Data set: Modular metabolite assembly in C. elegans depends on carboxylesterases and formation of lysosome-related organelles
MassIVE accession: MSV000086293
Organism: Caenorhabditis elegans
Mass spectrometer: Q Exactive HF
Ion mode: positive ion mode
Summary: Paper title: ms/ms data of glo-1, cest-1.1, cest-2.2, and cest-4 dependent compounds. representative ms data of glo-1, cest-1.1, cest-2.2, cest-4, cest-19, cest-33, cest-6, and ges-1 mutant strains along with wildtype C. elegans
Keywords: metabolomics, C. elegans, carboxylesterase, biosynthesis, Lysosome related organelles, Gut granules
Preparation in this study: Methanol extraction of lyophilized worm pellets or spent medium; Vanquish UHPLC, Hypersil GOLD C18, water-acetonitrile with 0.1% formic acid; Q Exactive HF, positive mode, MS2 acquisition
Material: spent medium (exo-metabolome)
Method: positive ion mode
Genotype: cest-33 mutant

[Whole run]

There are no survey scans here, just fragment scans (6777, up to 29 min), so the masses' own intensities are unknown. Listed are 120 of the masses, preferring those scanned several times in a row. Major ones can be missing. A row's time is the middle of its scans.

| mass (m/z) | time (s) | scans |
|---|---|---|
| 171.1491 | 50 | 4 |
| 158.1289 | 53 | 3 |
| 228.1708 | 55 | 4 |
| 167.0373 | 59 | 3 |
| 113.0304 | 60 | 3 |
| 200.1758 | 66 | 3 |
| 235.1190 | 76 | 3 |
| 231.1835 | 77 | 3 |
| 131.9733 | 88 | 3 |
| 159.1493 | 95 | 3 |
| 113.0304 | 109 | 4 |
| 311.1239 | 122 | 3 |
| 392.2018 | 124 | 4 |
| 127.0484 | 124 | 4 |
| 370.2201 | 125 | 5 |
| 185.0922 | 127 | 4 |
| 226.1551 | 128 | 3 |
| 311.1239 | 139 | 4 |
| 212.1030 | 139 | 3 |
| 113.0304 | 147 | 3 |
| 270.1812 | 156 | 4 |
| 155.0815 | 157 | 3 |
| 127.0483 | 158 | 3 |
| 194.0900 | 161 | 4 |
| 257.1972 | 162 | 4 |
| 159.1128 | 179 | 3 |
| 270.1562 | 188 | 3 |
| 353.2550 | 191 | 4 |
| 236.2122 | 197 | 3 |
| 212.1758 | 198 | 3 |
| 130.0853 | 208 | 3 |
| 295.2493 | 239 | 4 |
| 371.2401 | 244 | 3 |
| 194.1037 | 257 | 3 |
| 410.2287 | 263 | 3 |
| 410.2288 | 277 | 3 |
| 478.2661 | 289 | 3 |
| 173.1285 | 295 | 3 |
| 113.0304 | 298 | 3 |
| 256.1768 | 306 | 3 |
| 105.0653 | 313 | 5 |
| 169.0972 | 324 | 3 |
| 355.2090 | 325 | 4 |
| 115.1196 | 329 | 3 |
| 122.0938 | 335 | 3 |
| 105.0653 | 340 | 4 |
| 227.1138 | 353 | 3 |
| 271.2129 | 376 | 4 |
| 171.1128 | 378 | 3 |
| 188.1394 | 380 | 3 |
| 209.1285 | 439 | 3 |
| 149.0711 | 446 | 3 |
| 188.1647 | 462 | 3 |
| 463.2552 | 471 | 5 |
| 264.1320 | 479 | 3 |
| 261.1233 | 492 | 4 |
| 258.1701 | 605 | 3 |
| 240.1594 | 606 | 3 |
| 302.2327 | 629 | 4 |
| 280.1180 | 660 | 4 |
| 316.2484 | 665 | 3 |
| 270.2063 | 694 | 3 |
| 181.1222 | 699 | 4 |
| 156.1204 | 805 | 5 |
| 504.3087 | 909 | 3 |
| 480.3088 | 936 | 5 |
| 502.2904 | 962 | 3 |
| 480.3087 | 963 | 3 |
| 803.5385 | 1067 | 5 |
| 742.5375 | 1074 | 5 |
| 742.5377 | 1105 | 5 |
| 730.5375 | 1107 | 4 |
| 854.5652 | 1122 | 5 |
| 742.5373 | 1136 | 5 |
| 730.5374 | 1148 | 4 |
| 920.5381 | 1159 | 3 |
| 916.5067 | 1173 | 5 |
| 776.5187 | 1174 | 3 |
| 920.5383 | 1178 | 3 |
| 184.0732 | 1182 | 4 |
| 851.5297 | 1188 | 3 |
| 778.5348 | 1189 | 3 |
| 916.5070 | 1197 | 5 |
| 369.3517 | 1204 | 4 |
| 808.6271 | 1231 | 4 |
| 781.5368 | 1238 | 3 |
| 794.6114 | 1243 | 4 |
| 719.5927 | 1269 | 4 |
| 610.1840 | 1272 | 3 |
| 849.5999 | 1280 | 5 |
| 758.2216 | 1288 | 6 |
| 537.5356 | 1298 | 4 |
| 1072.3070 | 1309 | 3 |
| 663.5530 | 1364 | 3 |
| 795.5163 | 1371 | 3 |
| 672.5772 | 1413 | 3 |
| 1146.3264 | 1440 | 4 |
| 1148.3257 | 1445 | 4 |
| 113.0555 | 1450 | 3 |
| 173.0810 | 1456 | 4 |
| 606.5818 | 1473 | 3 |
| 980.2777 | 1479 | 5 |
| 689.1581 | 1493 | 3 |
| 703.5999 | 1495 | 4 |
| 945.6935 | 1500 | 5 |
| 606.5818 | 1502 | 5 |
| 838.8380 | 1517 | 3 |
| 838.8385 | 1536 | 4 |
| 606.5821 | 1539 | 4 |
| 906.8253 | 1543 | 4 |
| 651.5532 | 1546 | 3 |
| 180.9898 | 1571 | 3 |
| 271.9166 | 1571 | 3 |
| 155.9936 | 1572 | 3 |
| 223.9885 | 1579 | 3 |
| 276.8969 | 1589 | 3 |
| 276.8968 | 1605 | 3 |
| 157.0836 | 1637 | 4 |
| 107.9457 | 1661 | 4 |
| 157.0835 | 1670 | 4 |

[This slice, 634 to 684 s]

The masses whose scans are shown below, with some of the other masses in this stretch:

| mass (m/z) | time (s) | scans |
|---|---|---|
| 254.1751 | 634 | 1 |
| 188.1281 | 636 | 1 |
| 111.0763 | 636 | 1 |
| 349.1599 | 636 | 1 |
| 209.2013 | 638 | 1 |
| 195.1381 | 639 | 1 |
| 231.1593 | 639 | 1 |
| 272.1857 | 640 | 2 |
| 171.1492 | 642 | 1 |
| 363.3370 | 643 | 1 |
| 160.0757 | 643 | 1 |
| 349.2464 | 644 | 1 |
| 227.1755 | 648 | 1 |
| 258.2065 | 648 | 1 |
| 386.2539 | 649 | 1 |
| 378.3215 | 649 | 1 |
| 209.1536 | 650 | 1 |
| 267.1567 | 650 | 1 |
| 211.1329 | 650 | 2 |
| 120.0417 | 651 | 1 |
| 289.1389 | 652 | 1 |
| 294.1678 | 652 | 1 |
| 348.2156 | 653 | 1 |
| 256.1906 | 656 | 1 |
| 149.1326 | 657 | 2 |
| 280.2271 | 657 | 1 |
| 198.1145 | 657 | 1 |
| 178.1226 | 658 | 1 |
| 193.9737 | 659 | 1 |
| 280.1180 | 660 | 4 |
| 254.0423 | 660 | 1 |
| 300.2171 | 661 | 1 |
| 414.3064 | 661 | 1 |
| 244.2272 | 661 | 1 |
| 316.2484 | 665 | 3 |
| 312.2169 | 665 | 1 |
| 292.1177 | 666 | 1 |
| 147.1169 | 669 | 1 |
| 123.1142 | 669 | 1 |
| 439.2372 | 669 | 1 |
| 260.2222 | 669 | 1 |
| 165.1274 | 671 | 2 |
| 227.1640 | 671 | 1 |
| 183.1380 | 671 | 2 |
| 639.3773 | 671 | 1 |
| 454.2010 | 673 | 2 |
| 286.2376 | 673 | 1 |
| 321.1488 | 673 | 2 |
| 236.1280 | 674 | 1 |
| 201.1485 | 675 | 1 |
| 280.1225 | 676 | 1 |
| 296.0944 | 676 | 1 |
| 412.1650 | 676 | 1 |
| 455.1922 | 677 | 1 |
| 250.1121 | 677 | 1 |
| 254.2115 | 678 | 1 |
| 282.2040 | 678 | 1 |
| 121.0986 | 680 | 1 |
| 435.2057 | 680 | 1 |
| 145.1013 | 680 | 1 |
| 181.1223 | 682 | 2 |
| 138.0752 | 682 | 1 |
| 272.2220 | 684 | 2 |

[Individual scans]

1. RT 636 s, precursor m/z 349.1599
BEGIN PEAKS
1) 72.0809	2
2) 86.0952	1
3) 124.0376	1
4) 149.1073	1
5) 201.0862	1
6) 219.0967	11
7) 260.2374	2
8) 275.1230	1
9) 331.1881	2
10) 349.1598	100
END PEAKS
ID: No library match. No formula scored well. Small ions: 72.0809 C4H10N+.

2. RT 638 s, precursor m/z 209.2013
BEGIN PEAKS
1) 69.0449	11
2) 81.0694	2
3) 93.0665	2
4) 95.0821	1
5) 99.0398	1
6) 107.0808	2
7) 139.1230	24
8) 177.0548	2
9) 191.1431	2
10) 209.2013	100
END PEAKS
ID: Assigned ions: 139.1230 C8H15N2+, 69.0449 C3H5N2+. Ion C13H25N2+, likely [M+H]+ of C13H24N2; structure open. (p = 0.83)

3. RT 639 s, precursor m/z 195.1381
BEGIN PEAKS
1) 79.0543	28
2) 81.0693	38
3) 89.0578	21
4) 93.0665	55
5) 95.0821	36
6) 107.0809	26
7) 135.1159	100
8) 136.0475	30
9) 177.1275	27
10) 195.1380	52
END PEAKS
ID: The ion is C12H19O2+. (p = 1.00)

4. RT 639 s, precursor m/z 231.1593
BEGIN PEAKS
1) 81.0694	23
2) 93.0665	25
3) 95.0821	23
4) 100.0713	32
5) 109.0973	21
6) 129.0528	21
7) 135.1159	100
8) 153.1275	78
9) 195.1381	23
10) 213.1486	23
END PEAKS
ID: Assigned ions: 213.1486 C12H21O3+, 195.1381 C12H19O2+, 153.1275 C10H17O+, 135.1159 C10H15+. Ion C12H23O4+, likely [M+H]+ of C12H22O4; structure open. (p = 0.95)

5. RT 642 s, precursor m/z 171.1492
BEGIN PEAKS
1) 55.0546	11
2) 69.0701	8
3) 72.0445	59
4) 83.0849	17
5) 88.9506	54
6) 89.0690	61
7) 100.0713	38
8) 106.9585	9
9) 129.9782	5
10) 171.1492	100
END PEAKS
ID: Best ion formula, uncertain: C9H19N2O+. The call may need more than this one scan.

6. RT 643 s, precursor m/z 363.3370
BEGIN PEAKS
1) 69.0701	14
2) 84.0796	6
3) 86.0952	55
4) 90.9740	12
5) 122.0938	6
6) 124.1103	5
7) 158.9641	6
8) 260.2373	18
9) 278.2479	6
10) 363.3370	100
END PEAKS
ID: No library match. No formula scored well. Small ions: 69.0701 C5H9+.

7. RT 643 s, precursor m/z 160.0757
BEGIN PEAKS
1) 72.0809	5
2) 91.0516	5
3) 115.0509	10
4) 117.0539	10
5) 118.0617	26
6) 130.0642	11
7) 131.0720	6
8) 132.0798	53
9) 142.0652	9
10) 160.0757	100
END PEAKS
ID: Best ion formula, uncertain: C10H10NO+. The call may need more than this one scan. (p = 0.83).
Ranked candidates for C10H9NO [M+H]+: Indole-3-acetaldehyde, O=CCc1c[nH]c2ccccc12 (25%); something else (75%)

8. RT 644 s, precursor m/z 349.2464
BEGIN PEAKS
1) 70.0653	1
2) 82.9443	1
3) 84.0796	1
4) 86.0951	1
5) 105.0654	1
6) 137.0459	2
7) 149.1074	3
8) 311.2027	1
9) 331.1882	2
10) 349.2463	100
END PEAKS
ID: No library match. No formula scored well. Small ions: 105.0654 C3H9N2O2+, 70.0653 C4H8N+. Often a marker: 70.0653 (proline immonium); isomers are possible.

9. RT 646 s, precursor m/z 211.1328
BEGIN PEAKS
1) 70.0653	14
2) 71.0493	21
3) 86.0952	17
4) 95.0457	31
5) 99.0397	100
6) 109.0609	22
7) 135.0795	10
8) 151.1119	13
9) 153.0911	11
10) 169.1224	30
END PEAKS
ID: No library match. No formula scored well. Precursor loses C2H2O to 169.1224, C2H4O2 to 151.1119. Small ions: 135.0795 C9H11O+, 71.0493 C4H7O+.

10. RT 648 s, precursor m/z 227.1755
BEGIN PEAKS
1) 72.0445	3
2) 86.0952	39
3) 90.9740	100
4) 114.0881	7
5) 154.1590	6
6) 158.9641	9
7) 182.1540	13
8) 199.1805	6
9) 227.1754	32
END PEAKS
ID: The ion is C12H23N2O2+. This scan alone may not settle the call. Some main peaks are unassigned, so the spectrum may be mixed.

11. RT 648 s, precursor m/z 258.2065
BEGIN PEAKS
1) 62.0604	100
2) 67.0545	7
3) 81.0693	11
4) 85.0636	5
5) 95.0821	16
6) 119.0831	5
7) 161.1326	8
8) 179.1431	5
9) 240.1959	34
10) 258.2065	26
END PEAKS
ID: Assigned product ions: 240.1959 C14H26NO2+, 62.0604 C2H8NO+. Ion C14H28NO3+, likely [M+H]+ of C14H27NO3; structure open. (p = 0.95).
Ranked candidates for C14H27NO3 [M+H]+: CCC(=O)CCCCCCCCC(=O)NCCO (in silico) (15%); CC(=O)CCCCCCCCCC(=O)NCCO (in silico) (4%); something else (81%)

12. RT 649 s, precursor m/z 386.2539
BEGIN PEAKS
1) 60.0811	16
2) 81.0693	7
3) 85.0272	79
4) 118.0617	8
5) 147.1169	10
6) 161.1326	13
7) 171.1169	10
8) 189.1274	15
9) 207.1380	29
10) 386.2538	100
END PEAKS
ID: Peaks explained: 207.1380 C13H19O2+, 85.0272 C4H5O2+, 60.0811 C3H10N+. CAR 13:2;O2, C20H35NO6, [M+H]+; acylcarnitine by its class-specific fragments. Only the carbons, unsaturation and extra oxygens of the chain are known.

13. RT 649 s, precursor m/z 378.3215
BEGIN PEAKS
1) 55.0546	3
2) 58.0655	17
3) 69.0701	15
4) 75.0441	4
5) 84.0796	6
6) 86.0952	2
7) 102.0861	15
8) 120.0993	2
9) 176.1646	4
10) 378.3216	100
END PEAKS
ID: Assigned product ions: 84.0796 C5H10N+, 75.0441 C3H7O2+, 69.0701 C5H9+, 58.0655 C3H8N+. Best ion formula, uncertain: C20H44NO5+. (p = 0.68)

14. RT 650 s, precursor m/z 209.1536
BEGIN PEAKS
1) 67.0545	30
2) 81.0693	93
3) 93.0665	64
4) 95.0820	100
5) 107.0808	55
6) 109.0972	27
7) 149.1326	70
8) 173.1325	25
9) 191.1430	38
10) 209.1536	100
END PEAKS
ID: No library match. No formula scored well. Precursor loses H2O to 191.1430, 2 H2O to 173.1325, C2H4O2 to 149.1326. Small ions: 81.0693 C6H9+, 67.0545 C5H7+.

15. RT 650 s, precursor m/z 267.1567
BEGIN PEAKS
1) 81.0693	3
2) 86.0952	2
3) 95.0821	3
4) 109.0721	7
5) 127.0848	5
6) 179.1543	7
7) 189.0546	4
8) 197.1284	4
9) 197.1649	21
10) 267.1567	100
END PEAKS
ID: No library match. No formula scored well. Small ions: 81.0693 C6H9+.

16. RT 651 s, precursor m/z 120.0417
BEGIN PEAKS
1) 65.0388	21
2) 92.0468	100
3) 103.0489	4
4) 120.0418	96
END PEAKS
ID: Assigned product ions: 92.0468 C4H7NNa+, 65.0388 C5H5+. Best ion formula, uncertain: C5H7NNaO+. (p = 0.55)

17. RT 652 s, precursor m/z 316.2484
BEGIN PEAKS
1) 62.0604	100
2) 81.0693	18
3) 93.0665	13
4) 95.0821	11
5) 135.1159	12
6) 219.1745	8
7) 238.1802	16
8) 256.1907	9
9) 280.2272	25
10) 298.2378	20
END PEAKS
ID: Assigned product ions: 256.1907 C14H26NO3+, 238.1802 C14H24NO2+, 219.1745 C15H23O+, 135.1159 C10H15+, 81.0693 C6H9+, 62.0604 C2H8NO+. The ion is C17H34NO4+. (p = 1.00)

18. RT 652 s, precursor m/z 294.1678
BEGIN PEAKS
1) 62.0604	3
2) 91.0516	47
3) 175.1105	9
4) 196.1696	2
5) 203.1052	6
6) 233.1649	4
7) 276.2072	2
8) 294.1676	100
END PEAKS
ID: Fragment formulas: 203.1052 C13H15O2+, 196.1696 C12H22NO+, 175.1105 C12H15O+, 62.0604 C2H8NO+. Best ion formula, uncertain: C14H25NNaO4+. (p = 0.60)

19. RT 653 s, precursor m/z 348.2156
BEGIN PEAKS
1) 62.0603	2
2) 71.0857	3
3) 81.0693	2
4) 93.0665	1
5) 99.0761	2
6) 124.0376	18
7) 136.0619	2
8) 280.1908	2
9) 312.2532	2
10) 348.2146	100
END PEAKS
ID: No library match. No formula scored well. Small ions: 81.0693 C6H9+, 71.0857 C5H11+.

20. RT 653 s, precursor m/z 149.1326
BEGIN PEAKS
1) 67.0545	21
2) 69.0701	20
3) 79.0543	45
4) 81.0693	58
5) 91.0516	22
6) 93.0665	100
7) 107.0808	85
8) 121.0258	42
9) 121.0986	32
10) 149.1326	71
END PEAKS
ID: The ion is C11H17+. Another ion of the same compound would help confirm this.

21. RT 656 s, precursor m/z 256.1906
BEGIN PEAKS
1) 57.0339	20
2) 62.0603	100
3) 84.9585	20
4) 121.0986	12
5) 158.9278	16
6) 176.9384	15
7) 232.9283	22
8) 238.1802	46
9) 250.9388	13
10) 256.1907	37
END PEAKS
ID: Fragments: 238.1802 C14H24NO2+, 62.0603 C2H8NO+, 57.0339 C3H5O+. The ion is C14H26NO3+. (p = 0.95)

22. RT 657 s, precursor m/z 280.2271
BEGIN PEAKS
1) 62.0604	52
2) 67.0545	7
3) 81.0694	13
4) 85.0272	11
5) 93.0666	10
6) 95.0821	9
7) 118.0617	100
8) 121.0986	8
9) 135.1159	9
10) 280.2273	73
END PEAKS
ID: Peaks explained: 135.1159 C10H15+, 85.0272 C4H5O2+, 81.0694 C6H9+, 67.0545 C5H7+, 62.0604 C2H8NO+. Lipid: NAE 15:3 (C17H29NO2, [M+H]+). The chain is known only by its carbons and double bonds.

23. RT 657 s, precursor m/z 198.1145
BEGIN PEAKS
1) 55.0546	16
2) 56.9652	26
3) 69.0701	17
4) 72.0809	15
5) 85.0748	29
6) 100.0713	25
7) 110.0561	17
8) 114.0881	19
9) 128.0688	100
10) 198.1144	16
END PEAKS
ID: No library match. No formula scored well. Small ions: 72.0809 C4H10N+, 69.0701 C5H9+.

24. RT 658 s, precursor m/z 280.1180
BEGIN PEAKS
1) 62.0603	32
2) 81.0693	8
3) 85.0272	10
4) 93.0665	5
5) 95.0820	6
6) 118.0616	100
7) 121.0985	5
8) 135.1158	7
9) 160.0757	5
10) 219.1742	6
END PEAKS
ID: Assigned product ions: 85.0272 C4H5O2+, 62.0603 C2H8NO+. Ion C14H18NO5+, likely [M+H]+ of C14H17NO5; structure open. (p = 0.92).
Ranked candidates for C14H17NO5 [M+H]+: iglu#1, OCC1OC(n2ccc3ccccc32)C(O)C(O)C1O (53%); something else (47%)

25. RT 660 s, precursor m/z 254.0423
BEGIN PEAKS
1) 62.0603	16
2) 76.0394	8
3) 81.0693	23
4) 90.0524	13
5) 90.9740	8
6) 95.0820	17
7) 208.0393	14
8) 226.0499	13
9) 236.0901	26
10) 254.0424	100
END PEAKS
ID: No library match. No formula scored well. Small ions: 76.0394 C2H6NO2+.

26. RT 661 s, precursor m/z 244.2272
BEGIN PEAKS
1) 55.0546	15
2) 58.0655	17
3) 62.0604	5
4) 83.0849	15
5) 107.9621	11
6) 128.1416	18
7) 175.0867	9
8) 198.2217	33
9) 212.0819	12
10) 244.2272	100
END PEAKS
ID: Peaks explained: 198.2217 C13H28N+, 58.0655 C3H8N+. Ion C14H30NO2+, likely [M+H]+ of C14H29NO2; structure open. (p = 0.95). Likely class: Carboxylic acids and derivatives.
Ranked candidates for C14H29NO2 [M+H]+: 2-(undecylamino)propanoic acid, CCCCCCCCCCCNC(C)C(=O)O (6%); CCCCCCCCNC(C(=O)O)C(C)CC (4%); something else (90%)

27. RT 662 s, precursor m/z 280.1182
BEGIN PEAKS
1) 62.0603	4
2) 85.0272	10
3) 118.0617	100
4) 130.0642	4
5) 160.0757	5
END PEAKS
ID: Peaks explained: 160.0757 C10H10NO+, 85.0272 C4H5O2+. The ion is C14H18NO5+. (p = 1.00)

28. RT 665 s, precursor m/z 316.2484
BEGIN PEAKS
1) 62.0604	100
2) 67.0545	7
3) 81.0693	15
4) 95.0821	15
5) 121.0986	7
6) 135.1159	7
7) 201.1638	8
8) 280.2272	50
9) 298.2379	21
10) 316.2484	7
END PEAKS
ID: Fragments: 201.1638 C15H21+, 135.1159 C10H15+, 81.0693 C6H9+, 67.0545 C5H7+, 62.0604 C2H8NO+. The ion is C17H34NO4+. (p = 1.00)

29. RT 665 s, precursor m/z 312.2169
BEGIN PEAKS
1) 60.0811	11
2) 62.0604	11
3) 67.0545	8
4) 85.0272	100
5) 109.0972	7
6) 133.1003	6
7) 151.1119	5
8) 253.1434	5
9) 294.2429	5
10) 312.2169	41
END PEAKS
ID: Peaks explained: 85.0272 C4H5O2+, 67.0545 C5H7+, 62.0604 C2H8NO+, 60.0811 C3H10N+. Fragments are those of a acylcarnitine. Mass fits CAR 10:2, C17H29NO4, as [M+H]+.

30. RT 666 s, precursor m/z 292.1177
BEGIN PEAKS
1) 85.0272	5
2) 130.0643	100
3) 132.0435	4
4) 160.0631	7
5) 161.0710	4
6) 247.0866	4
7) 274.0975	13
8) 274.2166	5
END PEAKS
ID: Fragment formulas: 132.0435 C8H6NO+, 130.0643 C9H8N+, 85.0272 C4H5O2+. The ion is C15H18NO5+. (p = 0.99).
Ranked candidates for C15H18NO5 [M]+: 2-(hydroxymethyl)-6-isoquinolin-2-ium-2-yloxane-3,4,5-triol, OCC1OC([n+]2ccc3ccccc3c2)C(O)C(O)C1O (20%); OCC1OC([n+]2cccc3ccccc32)C(O)C(O)C1O (in silico) (3%); something else (77%)

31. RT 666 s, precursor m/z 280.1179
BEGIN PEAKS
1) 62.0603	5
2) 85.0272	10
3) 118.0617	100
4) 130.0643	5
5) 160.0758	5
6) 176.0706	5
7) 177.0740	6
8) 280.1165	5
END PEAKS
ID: Assigned product ions: 160.0758 C10H10NO+, 85.0272 C4H5O2+. The ion is C14H18NO5+. (p = 1.00)

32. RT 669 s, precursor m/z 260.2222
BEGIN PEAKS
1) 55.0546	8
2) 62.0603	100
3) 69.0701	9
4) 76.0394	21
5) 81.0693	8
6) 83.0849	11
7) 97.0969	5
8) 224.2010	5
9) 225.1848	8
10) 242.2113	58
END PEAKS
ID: Ion C14H30NO3+, likely [M+H]+ of C14H29NO3; structure open. (p = 0.95). Likely class: Organonitrogen compounds.
Ranked candidates for C14H29NO3 [M+H]+: O=C(CCCCCCCCCCCO)NCCO (in silico) (6%); CCCCCCCCCC(O)CC(=O)NCCO (in silico) (5%); something else (89%)

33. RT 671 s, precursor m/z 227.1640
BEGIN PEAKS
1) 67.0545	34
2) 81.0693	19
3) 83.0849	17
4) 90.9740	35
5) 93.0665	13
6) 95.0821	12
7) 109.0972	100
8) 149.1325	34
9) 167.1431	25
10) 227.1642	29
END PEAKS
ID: Assigned ions: 149.1325 C11H17+, 67.0545 C5H7+. The ion is C13H23O3+. Some main peaks are unassigned, so the spectrum may be mixed.

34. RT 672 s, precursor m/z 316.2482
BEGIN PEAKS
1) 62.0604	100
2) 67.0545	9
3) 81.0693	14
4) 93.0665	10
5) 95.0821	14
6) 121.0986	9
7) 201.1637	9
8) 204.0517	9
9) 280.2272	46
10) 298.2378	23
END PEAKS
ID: Peaks explained: 81.0693 C6H9+, 62.0604 C2H8NO+. The ion is C17H34NO4+. (p = 1.00)

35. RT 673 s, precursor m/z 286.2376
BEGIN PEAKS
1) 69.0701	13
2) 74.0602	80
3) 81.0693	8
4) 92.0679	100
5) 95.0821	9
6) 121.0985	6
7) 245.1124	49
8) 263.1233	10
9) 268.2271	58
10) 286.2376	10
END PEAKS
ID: Ion C16H32NO3+, likely [M+H]+ of C16H31NO3; structure open. Some main peaks are unassigned, so the spectrum may be mixed.

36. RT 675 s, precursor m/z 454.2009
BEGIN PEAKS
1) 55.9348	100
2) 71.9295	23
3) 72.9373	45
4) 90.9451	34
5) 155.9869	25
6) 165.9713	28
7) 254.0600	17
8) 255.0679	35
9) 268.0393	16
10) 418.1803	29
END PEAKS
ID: Probably not a sample metabolite as such: iron adduct ion, FeC17H39N4O4Cl+. (p = 0.56)

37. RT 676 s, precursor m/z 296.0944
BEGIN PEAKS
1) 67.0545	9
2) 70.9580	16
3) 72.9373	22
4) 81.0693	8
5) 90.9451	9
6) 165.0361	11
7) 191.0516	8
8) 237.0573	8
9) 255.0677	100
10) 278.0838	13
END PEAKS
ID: Probably not a sample metabolite as such: iron adduct ion, FeC14H21N2Na+. (p = 0.71)

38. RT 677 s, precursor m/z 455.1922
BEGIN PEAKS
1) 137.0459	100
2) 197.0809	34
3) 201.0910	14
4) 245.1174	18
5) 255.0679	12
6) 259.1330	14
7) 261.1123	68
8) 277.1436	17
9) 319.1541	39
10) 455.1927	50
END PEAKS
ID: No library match. No formula scored well.

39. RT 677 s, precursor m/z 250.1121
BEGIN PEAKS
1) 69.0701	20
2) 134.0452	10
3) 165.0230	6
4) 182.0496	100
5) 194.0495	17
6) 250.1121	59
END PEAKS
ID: Fragments: 194.0495 C7H8N5S+, 182.0496 C6H8N5S+, 165.0230 C6H5N4S+, 134.0452 C5H4N5+, 69.0701 C5H9+. Ion C11H16N5S+, likely [M+H]+ of C11H15N5S; structure open. (p = 0.99).
Ranked candidates for C11H15N5S [M+H]+: N-(3-methylbut-2-enyl)-2-methylsulfanyl-7H-purin-6-amine, CSc1nc(NCC=C(C)C)c2[nH]cnc2n1 (37%); something else (63%)

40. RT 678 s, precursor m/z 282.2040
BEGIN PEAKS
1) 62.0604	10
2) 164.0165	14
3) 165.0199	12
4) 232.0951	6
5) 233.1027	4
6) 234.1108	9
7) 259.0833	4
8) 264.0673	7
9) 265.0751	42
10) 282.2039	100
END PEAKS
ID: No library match. No formula scored well.

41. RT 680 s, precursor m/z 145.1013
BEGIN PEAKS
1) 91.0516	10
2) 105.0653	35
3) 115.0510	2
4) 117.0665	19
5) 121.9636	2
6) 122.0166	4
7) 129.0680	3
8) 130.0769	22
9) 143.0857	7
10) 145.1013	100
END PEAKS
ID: The ion is C11H13+. Another ion of the same compound would help confirm this.

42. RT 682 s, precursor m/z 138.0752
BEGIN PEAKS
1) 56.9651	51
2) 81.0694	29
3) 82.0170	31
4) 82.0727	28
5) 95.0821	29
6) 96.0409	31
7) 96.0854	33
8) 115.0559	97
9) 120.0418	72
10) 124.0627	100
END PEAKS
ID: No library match. No formula scored well.

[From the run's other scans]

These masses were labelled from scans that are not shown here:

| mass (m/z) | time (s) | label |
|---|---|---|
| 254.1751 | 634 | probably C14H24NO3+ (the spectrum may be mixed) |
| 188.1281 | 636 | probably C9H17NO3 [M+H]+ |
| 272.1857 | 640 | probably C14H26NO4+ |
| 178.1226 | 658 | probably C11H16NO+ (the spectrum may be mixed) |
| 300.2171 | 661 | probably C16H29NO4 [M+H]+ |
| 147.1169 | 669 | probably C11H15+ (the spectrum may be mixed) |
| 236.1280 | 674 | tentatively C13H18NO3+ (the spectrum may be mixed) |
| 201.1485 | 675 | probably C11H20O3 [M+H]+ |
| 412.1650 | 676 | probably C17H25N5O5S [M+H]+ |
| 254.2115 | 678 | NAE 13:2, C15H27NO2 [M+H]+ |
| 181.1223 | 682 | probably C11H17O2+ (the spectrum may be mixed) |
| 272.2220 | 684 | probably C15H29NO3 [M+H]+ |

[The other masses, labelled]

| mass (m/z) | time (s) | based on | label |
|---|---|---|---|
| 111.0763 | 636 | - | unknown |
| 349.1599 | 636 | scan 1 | unknown |
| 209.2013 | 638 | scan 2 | probably C13H24N2 [M+H]+ |
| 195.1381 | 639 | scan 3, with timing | probably [M+H-2H2O]+ of the molecule that gives 231.1593 (C12H22O4) |
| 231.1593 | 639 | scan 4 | probably C12H22O4 [M+H]+ |
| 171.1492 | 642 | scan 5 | tentatively C9H19N2O+ |
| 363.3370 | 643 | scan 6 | unknown |
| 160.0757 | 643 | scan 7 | tentatively C10H10NO+ |
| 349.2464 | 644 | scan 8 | unknown |
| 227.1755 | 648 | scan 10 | probably C12H23N2O2+ (the spectrum may be mixed) |
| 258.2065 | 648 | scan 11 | probably C14H27NO3 [M+H]+ |
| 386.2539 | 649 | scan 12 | CAR 13:2;O2, C20H35NO6 [M+H]+ |
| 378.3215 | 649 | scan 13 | tentatively C20H44NO5+ |
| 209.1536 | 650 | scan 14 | unknown |
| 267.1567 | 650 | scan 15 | unknown |
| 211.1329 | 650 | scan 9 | unknown |
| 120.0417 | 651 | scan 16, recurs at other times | tentatively C5H7NNaO+ (perhaps background, or a peak's tail) |
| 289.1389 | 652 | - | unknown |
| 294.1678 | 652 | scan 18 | tentatively C14H25NNaO4+ |
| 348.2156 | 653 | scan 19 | unknown |
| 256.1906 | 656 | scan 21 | C14H26NO3+ |
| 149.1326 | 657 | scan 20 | probably C11H17+ |
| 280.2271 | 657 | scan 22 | NAE 15:3, C17H29NO2 [M+H]+ |
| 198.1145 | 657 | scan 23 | unknown |
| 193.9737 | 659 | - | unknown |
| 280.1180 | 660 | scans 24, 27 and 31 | probably C14H17NO5 [M+H]+ |
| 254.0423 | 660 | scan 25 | unknown |
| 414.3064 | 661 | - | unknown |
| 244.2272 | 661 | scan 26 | probably C14H29NO2 [M+H]+ |
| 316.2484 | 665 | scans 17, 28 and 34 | C17H34NO4+ |
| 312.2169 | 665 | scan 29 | CAR 10:2, C17H29NO4 [M+H]+ |
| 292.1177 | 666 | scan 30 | C15H18NO5+ |
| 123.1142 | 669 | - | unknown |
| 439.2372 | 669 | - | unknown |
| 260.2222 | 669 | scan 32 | probably C14H29NO3 [M+H]+ |
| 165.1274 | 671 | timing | probably [M+H-2H2O]+ of the molecule that gives 201.1485 (C11H20O3) |
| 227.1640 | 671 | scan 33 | probably C13H23O3+ (the spectrum may be mixed) |
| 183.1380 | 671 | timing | probably [M+H-H2O]+ of the molecule that gives 201.1485 (C11H20O3) |
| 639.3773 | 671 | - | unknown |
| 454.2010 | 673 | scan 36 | probably an iron adduct ion |
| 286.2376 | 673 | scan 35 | probably C16H31NO3 [M+H]+ (the spectrum may be mixed) |
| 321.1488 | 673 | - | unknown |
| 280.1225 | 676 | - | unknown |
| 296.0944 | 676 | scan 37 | probably an iron adduct ion |
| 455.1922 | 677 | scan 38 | unknown |
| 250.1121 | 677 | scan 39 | probably C11H15N5S [M+H]+ |
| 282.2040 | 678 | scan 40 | unknown |
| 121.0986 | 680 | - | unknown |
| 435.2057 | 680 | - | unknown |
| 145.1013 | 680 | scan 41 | probably C11H13+ |
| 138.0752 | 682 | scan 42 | unknown |

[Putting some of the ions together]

- At 639 s, 2 masses probably come from one molecule, C12H22O4: 231.1593 [M+H]+ and 195.1381 [M+H-2H2O]+.
- At 675 s, 3 masses probably come from one molecule, C11H20O3: 201.1485 [M+H]+, 183.1380 [M+H-H2O]+ and 165.1274 [M+H-2H2O]+.